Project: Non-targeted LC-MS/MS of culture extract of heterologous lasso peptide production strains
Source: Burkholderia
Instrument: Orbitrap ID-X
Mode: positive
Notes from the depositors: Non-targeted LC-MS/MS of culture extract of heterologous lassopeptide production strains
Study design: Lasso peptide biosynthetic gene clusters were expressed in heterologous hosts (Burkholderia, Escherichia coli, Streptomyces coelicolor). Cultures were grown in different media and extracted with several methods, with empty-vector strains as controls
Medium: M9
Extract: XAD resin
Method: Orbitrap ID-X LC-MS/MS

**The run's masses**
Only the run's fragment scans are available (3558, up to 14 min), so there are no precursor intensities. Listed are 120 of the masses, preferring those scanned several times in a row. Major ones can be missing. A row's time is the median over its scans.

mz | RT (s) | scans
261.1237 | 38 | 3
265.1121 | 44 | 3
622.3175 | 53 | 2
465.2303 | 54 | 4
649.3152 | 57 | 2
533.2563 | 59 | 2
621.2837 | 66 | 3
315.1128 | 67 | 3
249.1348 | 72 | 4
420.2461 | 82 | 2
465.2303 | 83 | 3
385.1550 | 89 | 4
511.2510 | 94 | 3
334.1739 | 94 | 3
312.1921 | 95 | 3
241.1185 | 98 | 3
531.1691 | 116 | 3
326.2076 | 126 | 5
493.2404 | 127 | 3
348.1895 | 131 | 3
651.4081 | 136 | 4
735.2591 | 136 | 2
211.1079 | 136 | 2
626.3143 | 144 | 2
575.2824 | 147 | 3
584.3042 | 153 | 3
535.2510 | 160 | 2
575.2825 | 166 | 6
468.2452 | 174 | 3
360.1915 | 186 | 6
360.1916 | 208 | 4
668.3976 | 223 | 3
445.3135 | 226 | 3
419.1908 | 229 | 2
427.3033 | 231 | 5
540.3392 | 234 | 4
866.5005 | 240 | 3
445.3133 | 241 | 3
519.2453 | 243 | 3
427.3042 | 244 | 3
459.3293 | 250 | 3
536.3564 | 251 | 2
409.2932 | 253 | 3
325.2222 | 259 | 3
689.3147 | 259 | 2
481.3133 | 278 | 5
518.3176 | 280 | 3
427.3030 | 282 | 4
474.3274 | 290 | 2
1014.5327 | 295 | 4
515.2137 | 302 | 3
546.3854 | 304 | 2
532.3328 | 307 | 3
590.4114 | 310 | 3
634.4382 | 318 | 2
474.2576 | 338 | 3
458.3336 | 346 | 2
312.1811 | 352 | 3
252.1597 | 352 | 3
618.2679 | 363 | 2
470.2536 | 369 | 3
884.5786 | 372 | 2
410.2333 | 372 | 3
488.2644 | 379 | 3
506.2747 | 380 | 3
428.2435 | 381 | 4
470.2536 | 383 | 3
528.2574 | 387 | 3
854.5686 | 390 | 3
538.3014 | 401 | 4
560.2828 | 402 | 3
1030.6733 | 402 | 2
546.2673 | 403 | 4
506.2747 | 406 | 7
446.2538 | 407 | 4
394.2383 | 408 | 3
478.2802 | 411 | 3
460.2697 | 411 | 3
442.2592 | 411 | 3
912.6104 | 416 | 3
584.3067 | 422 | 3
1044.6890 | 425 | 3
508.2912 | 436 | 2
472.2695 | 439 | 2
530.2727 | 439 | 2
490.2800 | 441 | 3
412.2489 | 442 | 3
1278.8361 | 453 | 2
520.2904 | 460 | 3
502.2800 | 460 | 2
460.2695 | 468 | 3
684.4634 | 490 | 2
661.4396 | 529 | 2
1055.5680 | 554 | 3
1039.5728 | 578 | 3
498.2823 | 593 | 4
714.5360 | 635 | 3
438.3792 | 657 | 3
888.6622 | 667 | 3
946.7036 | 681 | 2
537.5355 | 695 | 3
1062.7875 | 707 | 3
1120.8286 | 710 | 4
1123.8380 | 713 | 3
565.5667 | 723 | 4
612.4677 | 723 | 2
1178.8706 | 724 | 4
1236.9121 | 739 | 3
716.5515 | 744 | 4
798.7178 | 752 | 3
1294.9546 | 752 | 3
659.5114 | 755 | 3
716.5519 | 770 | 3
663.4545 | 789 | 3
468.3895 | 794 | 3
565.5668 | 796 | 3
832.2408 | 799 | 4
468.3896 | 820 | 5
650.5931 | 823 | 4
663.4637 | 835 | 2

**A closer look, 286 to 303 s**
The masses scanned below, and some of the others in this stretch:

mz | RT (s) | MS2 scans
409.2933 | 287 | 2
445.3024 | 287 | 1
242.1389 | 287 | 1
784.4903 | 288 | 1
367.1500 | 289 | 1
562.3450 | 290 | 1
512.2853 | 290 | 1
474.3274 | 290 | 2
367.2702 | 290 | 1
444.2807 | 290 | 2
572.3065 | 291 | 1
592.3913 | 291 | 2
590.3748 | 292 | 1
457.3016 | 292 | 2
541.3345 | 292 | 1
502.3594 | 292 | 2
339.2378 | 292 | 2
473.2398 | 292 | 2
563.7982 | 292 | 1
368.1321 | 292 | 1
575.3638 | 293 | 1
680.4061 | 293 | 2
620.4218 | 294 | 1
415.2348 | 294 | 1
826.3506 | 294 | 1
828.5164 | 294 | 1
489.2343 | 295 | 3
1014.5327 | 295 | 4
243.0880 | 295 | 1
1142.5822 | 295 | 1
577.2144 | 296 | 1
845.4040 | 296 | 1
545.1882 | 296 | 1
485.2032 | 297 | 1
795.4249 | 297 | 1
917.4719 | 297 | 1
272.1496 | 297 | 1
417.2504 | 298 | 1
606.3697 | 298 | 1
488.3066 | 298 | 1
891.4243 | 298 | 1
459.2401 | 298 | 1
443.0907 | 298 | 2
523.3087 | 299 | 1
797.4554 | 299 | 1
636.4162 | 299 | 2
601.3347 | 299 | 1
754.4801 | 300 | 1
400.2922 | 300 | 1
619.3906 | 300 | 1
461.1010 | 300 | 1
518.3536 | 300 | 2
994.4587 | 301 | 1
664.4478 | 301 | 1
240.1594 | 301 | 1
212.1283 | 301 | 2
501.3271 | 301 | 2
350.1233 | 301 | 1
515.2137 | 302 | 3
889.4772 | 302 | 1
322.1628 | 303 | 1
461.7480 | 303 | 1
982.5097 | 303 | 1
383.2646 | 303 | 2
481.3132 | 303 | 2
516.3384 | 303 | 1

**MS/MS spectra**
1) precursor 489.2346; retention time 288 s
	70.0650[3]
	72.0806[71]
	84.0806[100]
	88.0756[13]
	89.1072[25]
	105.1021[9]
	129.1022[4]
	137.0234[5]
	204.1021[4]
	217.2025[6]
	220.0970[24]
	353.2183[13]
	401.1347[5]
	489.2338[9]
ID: [M+H]+ of C24H32N4O7, probably Cepaciachelin, NCCCCNC(=O)C(CCCCNC(=O)c1cccc(O)c1O)NC(=O)c1cccc(O)c1O. (p = 0.73). Likely class: Benzene and substituted derivatives.
Peaks: 489.2338 C24H33N4O7+ precursor | 401.1347 C20H21N2O7+ from *C(=O)C(CCCCNC(=O)c1cccc(O)c1O)NC(=O)c1cccc(O)c1O | 353.2183 C17H29N4O4+ | 220.0970 C12H14NO3+ | 217.2025 C10H25N4O+ | 204.1021 C12H14NO2+ | 137.0234 C7H5O3+ from *C(=O)c1cccc(O)c1O | 129.1022 C6H13N2O+ | 105.1021 C4H13N2O+ | 89.1072 C4H13N2+ from *NCCCCN | 88.0756 C4H10NO+ | 84.0806 C5H10N+ | 72.0806 C4H10N+ from *CCCCN
Possible structures for C24H32N4O7 [M+H]+ (probability): 73% Cepaciachelin, NCCCCNC(=O)C(CCCCNC(=O)c1cccc(O)c1O)NC(=O)c1cccc(O)c1O | 27% something else

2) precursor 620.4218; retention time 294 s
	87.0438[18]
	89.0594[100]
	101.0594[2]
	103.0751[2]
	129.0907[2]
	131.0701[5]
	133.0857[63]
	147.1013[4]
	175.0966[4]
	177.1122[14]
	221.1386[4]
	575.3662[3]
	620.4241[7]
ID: Likely formula C28H58O13 ([M+NH4]+, ion C28H62NO13+). (p = 0.96). Likely class: Organooxygen compounds.
Peaks: 620.4241 C28H62NO13+ precursor | 177.1122 C8H17O4+ | 147.1013 C7H15O3+ | 131.0701 C6H11O3+ | 89.0594 C4H9O2+ | 87.0438 C4H7O2+

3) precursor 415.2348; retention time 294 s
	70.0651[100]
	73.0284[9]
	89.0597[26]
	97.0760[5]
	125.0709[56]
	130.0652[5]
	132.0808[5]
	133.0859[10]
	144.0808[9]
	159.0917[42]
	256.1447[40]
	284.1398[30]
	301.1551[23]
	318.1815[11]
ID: [M+H]+ of C22H30N4O4; a weak lead is CCC(C)C(NC(=O)C(Cc1c[nH]c2ccccc12)NC(=O)C1CCCN1)C(=O)O or something close to it. (p = 0.52). Likely class: Carboxylic acids and derivatives.
Peaks: 318.1815 C17H24N3O3+ | 301.1551 C17H21N2O3+ | 284.1398 C16H18N3O2+ | 256.1447 C15H18N3O+ | 159.0917 C10H11N2+ | 144.0808 C10H10N+ | 132.0808 C9H10N+ | 130.0652 C9H8N+ | 125.0709 C6H9N2O+ | 97.0760 C5H9N2+ | 73.0284 C3H5O2+ | 70.0651 C4H8N+
Possible structures for C22H30N4O4 [M+H]+ (probability): 24% CCC(C)C(NC(=O)C(Cc1c[nH]c2ccccc12)NC(=O)C1CCCN1)C(=O)O | 12% CC(C)CC(NC(=O)C(Cc1c[nH]c2ccccc12)NC(=O)C1CCCN1)C(=O)O | 64% something else

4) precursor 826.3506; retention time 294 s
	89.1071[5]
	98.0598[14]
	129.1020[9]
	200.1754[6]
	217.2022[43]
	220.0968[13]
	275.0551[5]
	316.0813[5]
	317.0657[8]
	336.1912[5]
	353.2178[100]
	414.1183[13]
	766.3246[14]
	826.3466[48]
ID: By mass alone: 129.1020 C6H13N2O+, 98.0598 C5H8NO+. No confident formula. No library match.

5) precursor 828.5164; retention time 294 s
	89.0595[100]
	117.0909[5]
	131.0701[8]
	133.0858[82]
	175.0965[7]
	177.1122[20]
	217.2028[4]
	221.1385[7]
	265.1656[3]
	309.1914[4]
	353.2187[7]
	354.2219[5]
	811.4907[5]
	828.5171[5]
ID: [M+NH4]+ of C36H74O19; best candidate, uncertain: OCCOCCOCCOCCOCCOCCOCCOCCOCCOCCOCCOCCOCCOCCOCCOCCOCCOCCO. (p = 0.67). Likely class: Organooxygen compounds.
Peaks: 828.5171 C36H78NO19+ precursor | 811.4907 C36H75O19+ | 354.2219 C26H28N+ | 221.1385 C10H21O5+ | 177.1122 C8H17O4+ | 175.0965 C8H15O4+ | 131.0701 C6H11O3+ | 117.0909 C6H13O2+ | 89.0595 C4H9O2+
Possible structures for C36H74O19 [M+NH4]+ (probability): 67% OCCOCCOCCOCCOCCOCCOCCOCCOCCOCCOCCOCCOCCOCCOCCOCCOCCOCCO | 33% something else

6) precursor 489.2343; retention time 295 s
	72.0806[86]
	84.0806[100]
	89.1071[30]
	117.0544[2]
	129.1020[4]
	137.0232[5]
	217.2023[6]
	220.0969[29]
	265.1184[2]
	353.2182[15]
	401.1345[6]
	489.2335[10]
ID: [M+H]+ of C24H32N4O7, probably Cepaciachelin, NCCCCNC(=O)C(CCCCNC(=O)c1cccc(O)c1O)NC(=O)c1cccc(O)c1O. (p = 0.73). Likely class: Benzene and substituted derivatives.
Peaks: 489.2335 C24H33N4O7+ precursor | 401.1345 C20H21N2O7+ from *C(=O)C(CCCCNC(=O)c1cccc(O)c1O)NC(=O)c1cccc(O)c1O | 353.2182 C17H29N4O4+ | 220.0969 C12H14NO3+ | 217.2023 C10H25N4O+ | 137.0232 C7H5O3+ from *C(=O)c1cccc(O)c1O | 129.1020 C6H13N2O+ | 89.1071 C4H13N2+ from *NCCCCN | 84.0806 C5H10N+ | 72.0806 C4H10N+ from *CCCCN
Possible structures for C24H32N4O7 [M+H]+ (probability): 73% Cepaciachelin, NCCCCNC(=O)C(CCCCNC(=O)c1cccc(O)c1O)NC(=O)c1cccc(O)c1O | 27% something else

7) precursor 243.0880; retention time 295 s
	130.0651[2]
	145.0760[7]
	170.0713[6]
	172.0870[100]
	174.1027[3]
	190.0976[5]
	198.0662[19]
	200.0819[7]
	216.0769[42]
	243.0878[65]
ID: lumichrome, C12H10N4O2, [M+H]+, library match (level 2). SMILES Cc1cc2nc3nc(O)nc(O)c3nc2cc1C. Class: Pteridines and derivatives.
Peaks: 243.0878 C12H11N4O2+ precursor | 216.0769 C11H10N3O2+ | 200.0819 C11H10N3O+ | 198.0662 C11H8N3O+ | 172.0870 C10H10N3+ | 170.0713 C10H8N3+ | 145.0760 C9H9N2+ | 130.0651 C9H8N+

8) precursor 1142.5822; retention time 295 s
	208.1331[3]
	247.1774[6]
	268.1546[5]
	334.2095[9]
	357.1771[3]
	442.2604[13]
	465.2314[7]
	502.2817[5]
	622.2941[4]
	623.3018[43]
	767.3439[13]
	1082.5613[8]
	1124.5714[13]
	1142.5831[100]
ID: Precursor loses H2O to 1124.5714, C2H4O2 to 1082.5613. No confident formula. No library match.

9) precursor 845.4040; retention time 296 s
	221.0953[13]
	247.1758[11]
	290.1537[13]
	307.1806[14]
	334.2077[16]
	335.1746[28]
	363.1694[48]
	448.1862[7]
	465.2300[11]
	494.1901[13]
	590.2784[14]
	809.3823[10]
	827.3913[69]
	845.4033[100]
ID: Precursor loses H2O to 827.3913, 2 H2O to 809.3823. No confident formula. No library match.

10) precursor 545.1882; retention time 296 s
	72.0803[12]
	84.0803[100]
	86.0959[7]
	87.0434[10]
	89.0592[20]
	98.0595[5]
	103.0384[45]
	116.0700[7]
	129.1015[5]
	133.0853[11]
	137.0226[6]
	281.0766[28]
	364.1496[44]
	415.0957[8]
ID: By mass alone: 116.0700 C5H10NO2+, 103.0384 C4H7O3+, 89.0592 C4H9O2+, 86.0959 C5H12N+, 84.0803 C5H10N+, 72.0803 C4H10N+. Formula candidates: C25H29N4O10+ 0.10. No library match.

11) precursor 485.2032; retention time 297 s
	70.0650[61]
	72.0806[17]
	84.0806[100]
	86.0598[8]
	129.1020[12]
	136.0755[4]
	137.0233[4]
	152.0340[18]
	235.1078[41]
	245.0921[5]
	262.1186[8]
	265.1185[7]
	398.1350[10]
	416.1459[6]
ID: Best ion formula, uncertain: C24H29N4O7+. (p = 0.53).
Peaks: 416.1459 C20H22N3O7+ | 398.1350 C20H20N3O6+ | 265.1185 C13H17N2O4+ | 262.1186 C13H16N3O3+ | 245.0921 C13H13N2O3+ | 235.1078 C12H15N2O3+ | 152.0340 C7H6NO3+ | 137.0233 C7H5O3+ | 129.1020 C6H13N2O+ | 86.0598 C4H8NO+ | 84.0806 C5H10N+ | 72.0806 C4H10N+ | 70.0650 C4H8N+

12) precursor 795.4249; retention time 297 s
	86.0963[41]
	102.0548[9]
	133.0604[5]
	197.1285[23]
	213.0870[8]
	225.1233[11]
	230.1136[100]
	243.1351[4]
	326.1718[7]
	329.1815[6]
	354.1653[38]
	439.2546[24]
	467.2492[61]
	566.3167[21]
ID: Likely formula C36H58N8O12 ([M+H]+, ion C36H59N8O12+). (p = 0.75).
Peaks: 354.1653 C16H24N3O6+ | 329.1815 C14H25N4O5+ | 243.1351 C12H15N6+ | 230.1136 C9H16N3O4+ | 225.1233 C11H17N2O3+ | 213.0870 C9H13N2O4+ | 197.1285 C10H17N2O2+ | 133.0604 C4H9N2O3+ | 102.0548 C4H8NO2+ | 86.0963 C5H12N+
Possible structures for C36H58N8O12 [M+H]+ (probability): 8% CCC(C)C(NC(=O)C(CCC(=O)O)NC(=O)C(CC(C)C)NC(=O)C1CCC(=O)N1)C(=O)NC(C(=O)N1CCCC1C(=O)NC(CC(N)=O)C(=O)O)C(C)C (in silico) | 3% CCC(C)C(NC(=O)C1CCC(=O)N1)C(=O)NC(CCC(=O)O)C(=O)NC(C(=O)NC(C(=O)N1CCCC1C(=O)NC(CC(N)=O)C(=O)O)C(C)C)C(C)CC (in silico) | 89% something else

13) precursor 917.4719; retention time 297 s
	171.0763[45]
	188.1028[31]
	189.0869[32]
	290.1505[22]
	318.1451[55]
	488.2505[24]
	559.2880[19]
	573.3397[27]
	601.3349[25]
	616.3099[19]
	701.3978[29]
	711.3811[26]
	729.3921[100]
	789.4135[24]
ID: By mass alone: 171.0763 C7H11N2O3+. No confident formula. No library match.

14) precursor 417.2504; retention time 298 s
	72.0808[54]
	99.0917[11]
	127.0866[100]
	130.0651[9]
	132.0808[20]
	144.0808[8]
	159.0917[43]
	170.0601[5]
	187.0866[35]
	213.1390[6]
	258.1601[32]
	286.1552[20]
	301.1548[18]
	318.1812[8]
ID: [M+H]+ of C22H32N4O4; a weak lead is CCC(C)C(NC(=O)C(Cc1c[nH]c2ccccc12)NC(=O)C(N)C(C)C)C(=O)O or something close to it. (p = 0.52). Likely class: Polypeptides.
Peaks: 318.1812 C17H24N3O3+ | 301.1548 C17H21N2O3+ | 286.1552 C16H20N3O2+ | 258.1601 C15H20N3O+ | 213.1390 C14H17N2+ | 187.0866 C11H11N2O+ | 170.0601 C11H8NO+ | 159.0917 C10H11N2+ | 144.0808 C10H10N+ | 132.0808 C9H10N+ | 130.0651 C9H8N+ | 127.0866 C6H11N2O+ | 99.0917 C5H11N2+ | 72.0808 C4H10N+

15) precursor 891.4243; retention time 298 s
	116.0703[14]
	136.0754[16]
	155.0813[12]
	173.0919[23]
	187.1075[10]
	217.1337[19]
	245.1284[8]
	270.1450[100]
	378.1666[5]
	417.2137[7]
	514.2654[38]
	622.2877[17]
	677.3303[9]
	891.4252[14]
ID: By mass alone: 173.0919 C7H13N2O3+, 155.0813 C7H11N2O2+, 136.0754 C8H10NO+, 116.0703 C5H10NO2+. No confident formula. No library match.

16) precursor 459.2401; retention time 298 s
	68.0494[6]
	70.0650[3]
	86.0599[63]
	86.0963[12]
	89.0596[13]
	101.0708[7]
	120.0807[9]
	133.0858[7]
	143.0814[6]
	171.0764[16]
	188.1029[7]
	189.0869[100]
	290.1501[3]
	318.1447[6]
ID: By mass alone: 171.0764 C7H11N2O3+, 143.0814 C6H11N2O2+, 120.0807 C8H10N+, 101.0708 C4H9N2O+, 89.0596 C4H9O2+, 86.0963 C5H12N+, 86.0599 C4H8NO+, 68.0494 C4H6N+. No confident formula. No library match.

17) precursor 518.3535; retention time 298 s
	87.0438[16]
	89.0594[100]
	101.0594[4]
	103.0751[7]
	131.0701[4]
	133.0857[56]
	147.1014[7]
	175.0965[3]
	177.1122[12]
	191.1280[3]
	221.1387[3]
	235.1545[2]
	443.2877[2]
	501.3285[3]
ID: Likely formula C23H48O11 ([M+NH4]+, ion C23H52NO11+). (p = 0.97). Likely class: Organooxygen compounds.
Peaks: 177.1122 C8H17O4+ | 147.1014 C7H15O3+ | 103.0751 C5H11O2+ | 101.0594 C5H9O2+ | 89.0594 C4H9O2+ | 87.0438 C4H7O2+

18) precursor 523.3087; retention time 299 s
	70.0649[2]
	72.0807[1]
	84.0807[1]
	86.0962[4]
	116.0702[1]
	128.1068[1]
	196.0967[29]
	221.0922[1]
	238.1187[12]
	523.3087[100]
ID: Appears at about the same time as scan 17, and together they fit one molecule, C23H48O11, as [M+NH4]+ there and [M+Na]+ here. Going by this scan only: By mass alone: 86.0962 C5H12N+, 70.0649 C4H8N+. No confident formula. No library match.

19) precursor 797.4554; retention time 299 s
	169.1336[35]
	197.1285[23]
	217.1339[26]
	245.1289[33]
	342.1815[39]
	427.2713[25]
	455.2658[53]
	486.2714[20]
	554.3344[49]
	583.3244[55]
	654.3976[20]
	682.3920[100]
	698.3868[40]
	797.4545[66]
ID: Likely formula C40H60N8O9 ([M+H]+, ion C40H61N8O9+). (p = 0.82).
Peaks: 797.4545 C40H61N8O9+ precursor | 698.3868 C35H52N7O8+ | 682.3920 C35H52N7O7+ | 554.3344 C30H44N5O5+ | 486.2714 C25H36N5O5+ | 342.1815 C19H24N3O3+ | 245.1289 C14H17N2O2+ | 217.1339 C13H17N2O+ | 197.1285 C10H17N2O2+ | 169.1336 C9H17N2O+
Possible structures for C40H60N8O9 [M+H]+ (probability): 12% CC(C)CC(NC(=O)C(Cc1ccccc1)NC(=O)C1CCCN1C(=O)C1CCCN1C(=O)C(N)C(C)C)C(=O)NC(CCC(N)=O)C(=O)N1CCCC1C(=O)O | 88% something else

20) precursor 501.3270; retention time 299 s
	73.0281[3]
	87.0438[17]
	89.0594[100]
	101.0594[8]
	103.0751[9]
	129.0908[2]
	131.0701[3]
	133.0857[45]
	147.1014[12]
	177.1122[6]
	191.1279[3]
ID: Appears at about the same time as scan 17, and together they fit one molecule, C23H48O11, as [M+NH4]+ there and [M+H]+ here. That would make the ion C23H49O11+.
Peaks: 177.1122 C8H17O4+ | 147.1014 C7H15O3+ | 103.0751 C5H11O2+ | 101.0594 C5H9O2+ | 89.0594 C4H9O2+ | 87.0438 C4H7O2+

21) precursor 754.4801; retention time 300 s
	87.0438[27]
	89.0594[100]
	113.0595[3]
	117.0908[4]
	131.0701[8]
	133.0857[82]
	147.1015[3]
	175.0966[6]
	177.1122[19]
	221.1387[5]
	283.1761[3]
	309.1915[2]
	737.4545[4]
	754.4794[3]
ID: [M+NH4]+ of C33H68O17; a weak lead is OCCCOCCOCCOCCOCCOCCOCCOCCOCCOCCOCCOCCOCCOCCOCCOCCO or something close to it. (p = 0.51).
Peaks: 754.4794 C33H72NO17+ precursor | 737.4545 C33H69O17+ | 221.1387 C10H21O5+ | 177.1122 C8H17O4+ | 175.0966 C8H15O4+ | 131.0701 C6H11O3+ | 89.0594 C4H9O2+ | 87.0438 C4H7O2+

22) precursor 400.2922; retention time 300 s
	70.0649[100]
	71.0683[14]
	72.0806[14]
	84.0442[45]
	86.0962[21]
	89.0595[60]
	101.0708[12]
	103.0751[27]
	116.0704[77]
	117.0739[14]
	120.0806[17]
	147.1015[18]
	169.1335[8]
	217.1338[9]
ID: Best ion formula, uncertain: C18H42NO8+. A better scan would help confirm this. (p = 0.75).
Peaks: 147.1015 C7H15O3+ | 103.0751 C5H11O2+ | 89.0595 C4H9O2+

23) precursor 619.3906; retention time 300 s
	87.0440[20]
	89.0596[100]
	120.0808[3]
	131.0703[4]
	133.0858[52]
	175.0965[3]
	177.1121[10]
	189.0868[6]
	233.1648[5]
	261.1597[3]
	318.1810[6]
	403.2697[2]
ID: Best ion formula, uncertain: C28H59O14+. (p = 0.65).
Peaks: 177.1121 C8H17O4+ | 131.0703 C6H11O3+ | 89.0596 C4H9O2+ | 87.0440 C4H7O2+

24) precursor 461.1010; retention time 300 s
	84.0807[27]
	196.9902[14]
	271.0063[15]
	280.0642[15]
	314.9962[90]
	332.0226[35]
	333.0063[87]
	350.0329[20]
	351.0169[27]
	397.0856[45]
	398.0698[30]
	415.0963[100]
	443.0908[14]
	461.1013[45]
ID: Precursor loses H2O to 443.0908. By mass alone: 84.0807 C5H10N+. Formula candidates: C21H21N2O8S+ 0.31. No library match.

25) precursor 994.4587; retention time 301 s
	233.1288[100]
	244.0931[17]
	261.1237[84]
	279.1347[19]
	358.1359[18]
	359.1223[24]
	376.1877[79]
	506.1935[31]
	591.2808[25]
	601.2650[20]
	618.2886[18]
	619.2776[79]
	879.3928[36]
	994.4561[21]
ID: No confident formula. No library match.

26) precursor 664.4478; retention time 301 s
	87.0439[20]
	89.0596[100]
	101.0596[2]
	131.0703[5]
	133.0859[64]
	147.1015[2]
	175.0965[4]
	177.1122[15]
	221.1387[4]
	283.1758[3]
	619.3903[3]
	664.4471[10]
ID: Likely formula C30H62O14 ([M+NH4]+, ion C30H66NO14+). (p = 0.96). Likely class: Organooxygen compounds.
Peaks: 664.4471 C30H66NO14+ precursor | 221.1387 C10H21O5+ | 177.1122 C8H17O4+ | 175.0965 C8H15O4+ | 131.0703 C6H11O3+ | 89.0596 C4H9O2+ | 87.0439 C4H7O2+

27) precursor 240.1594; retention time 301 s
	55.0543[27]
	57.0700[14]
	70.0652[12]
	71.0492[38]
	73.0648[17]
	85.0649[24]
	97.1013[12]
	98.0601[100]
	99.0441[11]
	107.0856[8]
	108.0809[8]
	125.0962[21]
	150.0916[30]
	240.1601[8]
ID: Ion formula C13H22NO3+; adduct and structure open. (p = 0.99).
Peaks: 240.1601 C13H22NO3+ precursor | 150.0916 C9H12NO+ | 125.0962 C8H13O+ | 108.0809 C7H10N+ | 107.0856 C8H11+ | 99.0441 C5H7O2+ | 98.0601 C5H8NO+ | 97.1013 C7H13+ | 85.0649 C5H9O+ | 73.0648 C4H9O+ | 71.0492 C4H7O+ | 70.0652 C4H8N+ | 57.0700 C4H9+ | 55.0543 C4H7+

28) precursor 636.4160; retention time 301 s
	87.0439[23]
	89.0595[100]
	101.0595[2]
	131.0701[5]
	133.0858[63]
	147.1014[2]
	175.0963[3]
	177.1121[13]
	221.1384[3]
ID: Likely formula C28H58O14 ([M+NH4]+, ion C28H62NO14+). (p = 0.93). Likely class: Organooxygen compounds.
Peaks: 177.1121 C8H17O4+ | 131.0701 C6H11O3+ | 89.0595 C4H9O2+ | 87.0439 C4H7O2+
Possible structures for C28H58O14 [M+NH4]+ (probability): 19% CCOCCOCCOCCOCCOCCOCCOCCOCCOCCOCCOCCOCCOCCO | 13% OCCOCCOCCOCCOCCOCCOCCCCOCCOCCOCCOCCOCCOCCO (in silico) | 68% something else

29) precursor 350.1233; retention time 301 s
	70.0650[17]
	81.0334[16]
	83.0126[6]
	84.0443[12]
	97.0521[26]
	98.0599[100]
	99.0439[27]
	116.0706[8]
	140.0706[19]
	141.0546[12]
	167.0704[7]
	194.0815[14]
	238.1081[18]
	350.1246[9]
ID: Best ion formula, uncertain: C17H20NO7+. (p = 0.57).
Peaks: 350.1246 C17H20NO7+ precursor | 238.1081 C12H16NO4+ | 194.0815 C10H12NO3+ | 167.0704 C9H11O3+ | 141.0546 C7H9O3+ | 140.0706 C7H10NO2+ | 116.0706 C5H10NO2+ | 99.0439 C5H7O2+ | 98.0599 C5H8NO+ | 84.0443 C4H6NO+ | 83.0126 C4H3O2+ | 81.0334 C5H5O+ | 70.0650 C4H8N+

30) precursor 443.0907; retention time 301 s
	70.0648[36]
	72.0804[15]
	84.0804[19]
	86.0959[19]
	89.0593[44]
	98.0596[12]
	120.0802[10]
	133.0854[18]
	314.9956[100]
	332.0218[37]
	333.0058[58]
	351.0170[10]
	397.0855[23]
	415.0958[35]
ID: Precursor loses CO to 415.0958, CH2O2 to 397.0855. By mass alone: 98.0596 C5H8NO+, 89.0593 C4H9O2+, 86.0959 C5H12N+, 84.0804 C5H10N+, 72.0804 C4H10N+, 70.0648 C4H8N+. Formula candidates: C21H19N2O7S+ 0.40. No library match.

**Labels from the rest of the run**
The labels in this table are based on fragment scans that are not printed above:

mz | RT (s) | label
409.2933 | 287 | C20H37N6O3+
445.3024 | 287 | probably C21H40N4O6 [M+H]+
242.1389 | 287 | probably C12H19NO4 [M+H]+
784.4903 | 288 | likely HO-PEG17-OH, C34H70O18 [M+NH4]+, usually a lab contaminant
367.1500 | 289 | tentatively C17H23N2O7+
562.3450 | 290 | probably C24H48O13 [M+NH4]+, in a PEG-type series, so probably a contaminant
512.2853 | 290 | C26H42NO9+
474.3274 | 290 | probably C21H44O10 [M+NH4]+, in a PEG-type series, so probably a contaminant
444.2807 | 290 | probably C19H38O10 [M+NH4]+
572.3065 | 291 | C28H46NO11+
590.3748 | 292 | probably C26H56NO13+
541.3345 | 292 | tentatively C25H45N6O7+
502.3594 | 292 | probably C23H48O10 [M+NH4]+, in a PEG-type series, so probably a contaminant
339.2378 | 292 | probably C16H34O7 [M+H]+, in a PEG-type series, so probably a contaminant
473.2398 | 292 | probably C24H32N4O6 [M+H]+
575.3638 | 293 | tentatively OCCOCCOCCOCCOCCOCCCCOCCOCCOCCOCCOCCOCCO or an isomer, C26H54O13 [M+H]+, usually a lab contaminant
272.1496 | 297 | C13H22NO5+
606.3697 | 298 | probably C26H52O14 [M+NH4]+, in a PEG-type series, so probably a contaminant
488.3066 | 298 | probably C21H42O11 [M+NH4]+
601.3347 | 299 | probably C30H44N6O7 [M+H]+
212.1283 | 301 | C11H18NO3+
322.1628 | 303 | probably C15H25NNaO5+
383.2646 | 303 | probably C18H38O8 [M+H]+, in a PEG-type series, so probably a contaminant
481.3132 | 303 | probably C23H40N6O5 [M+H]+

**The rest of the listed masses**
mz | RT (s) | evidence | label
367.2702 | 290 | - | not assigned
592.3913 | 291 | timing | probably [M+NH4]+ of the molecule that gives 575.3638 (tentatively OCCOCCOCCOCCOCCOCCCCOCCOCCOCCOCCOCCOCCO or an isomer), usually a lab contaminant
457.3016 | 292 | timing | probably [M+H]+ of the molecule that gives 474.3274 (C21H44O10), in a PEG-type series, so probably a contaminant
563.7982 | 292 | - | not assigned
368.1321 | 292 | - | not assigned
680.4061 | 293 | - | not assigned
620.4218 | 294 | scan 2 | probably C28H58O13 [M+NH4]+
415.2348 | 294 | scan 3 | tentatively CCC(C)C(NC(=O)C(Cc1c[nH]c2ccccc12)NC(=O)C1CCCN1)C(=O)O or an isomer, C22H30N4O4 [M+H]+
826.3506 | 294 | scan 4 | not assigned
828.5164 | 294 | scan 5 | tentatively OCCOCCOCCOCCOCCOCCOCCOCCOCCOCCOCCOCCOCCOCCOCCOCCOCCOCCO, C36H74O19 [M+NH4]+, usually a lab contaminant
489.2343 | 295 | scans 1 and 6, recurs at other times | likely Cepaciachelin, C24H32N4O7 [M+H]+ (perhaps background, or a peak's tail)
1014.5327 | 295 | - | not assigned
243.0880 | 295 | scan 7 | putatively lumichrome, C12H10N4O2 [M+H]+
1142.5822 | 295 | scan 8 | not assigned
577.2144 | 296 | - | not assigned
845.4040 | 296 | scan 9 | not assigned
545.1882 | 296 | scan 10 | not assigned
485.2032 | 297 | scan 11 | tentatively C24H29N4O7+
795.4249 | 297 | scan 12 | probably C36H58N8O12 [M+H]+
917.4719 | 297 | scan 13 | not assigned
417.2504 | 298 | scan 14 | tentatively CCC(C)C(NC(=O)C(Cc1c[nH]c2ccccc12)NC(=O)C(N)C(C)C)C(=O)O or an isomer, C22H32N4O4 [M+H]+
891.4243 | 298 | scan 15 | not assigned
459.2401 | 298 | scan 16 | not assigned
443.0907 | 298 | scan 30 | not assigned
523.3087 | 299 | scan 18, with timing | probably [M+Na]+ of the molecule that gives 518.3536 (C23H48O11), in a PEG-type series, so probably a contaminant
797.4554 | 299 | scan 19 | probably C40H60N8O9 [M+H]+
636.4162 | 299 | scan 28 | probably C28H58O14 [M+NH4]+, in a PEG-type series, so probably a contaminant
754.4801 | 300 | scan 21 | tentatively OCCCOCCOCCOCCOCCOCCOCCOCCOCCOCCOCCOCCOCCOCCOCCOCCO or an isomer, C33H68O17 [M+NH4]+, usually a lab contaminant
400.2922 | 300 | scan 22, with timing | probably [M+NH4]+ of the molecule that gives 383.2646 (C18H38O8), in a PEG-type series, so probably a contaminant
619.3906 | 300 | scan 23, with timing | probably [M+H]+ of the molecule that gives 636.4162 (C28H58O14), in a PEG-type series, so probably a contaminant
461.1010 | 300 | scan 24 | not assigned
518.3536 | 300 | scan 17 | probably C23H48O11 [M+NH4]+, in a PEG-type series, so probably a contaminant
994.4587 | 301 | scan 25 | not assigned
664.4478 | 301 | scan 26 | probably C30H62O14 [M+NH4]+
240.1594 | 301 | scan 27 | C13H22NO3+
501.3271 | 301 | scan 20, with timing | probably [M+H]+ of the molecule that gives 518.3536 (C23H48O11), in a PEG-type series, so probably a contaminant
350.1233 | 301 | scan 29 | tentatively C17H20NO7+
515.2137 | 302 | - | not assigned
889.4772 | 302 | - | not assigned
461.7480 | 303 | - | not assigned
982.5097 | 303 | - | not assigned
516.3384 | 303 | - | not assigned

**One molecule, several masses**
- At 290 s, 2 masses probably come from one molecule, C21H44O10, in a PEG-type series, so probably a contaminant: 474.3274 [M+NH4]+ and 457.3016 [M+H]+.
- At 293 s, 2 masses probably come from one molecule, tentatively OCCOCCOCCOCCOCCOCCCCOCCOCCOCCOCCOCCOCCO or an isomer (C26H54O13), usually a lab contaminant: 575.3638 [M+H]+ and 592.3913 [M+NH4]+.
- At 299 s, 2 masses probably come from one molecule, C28H58O14, in a PEG-type series, so probably a contaminant: 636.4162 [M+NH4]+ and 619.3906 [M+H]+.
- At 300 s, 3 masses probably come from one molecule, C23H48O11, in a PEG-type series, so probably a contaminant: 518.3536 [M+NH4]+, 501.3271 [M+H]+ and 523.3087 [M+Na]+.
- At 303 s, 2 masses probably come from one molecule, C18H38O8, in a PEG-type series, so probably a contaminant: 383.2646 [M+H]+ and 400.2922 [M+NH4]+.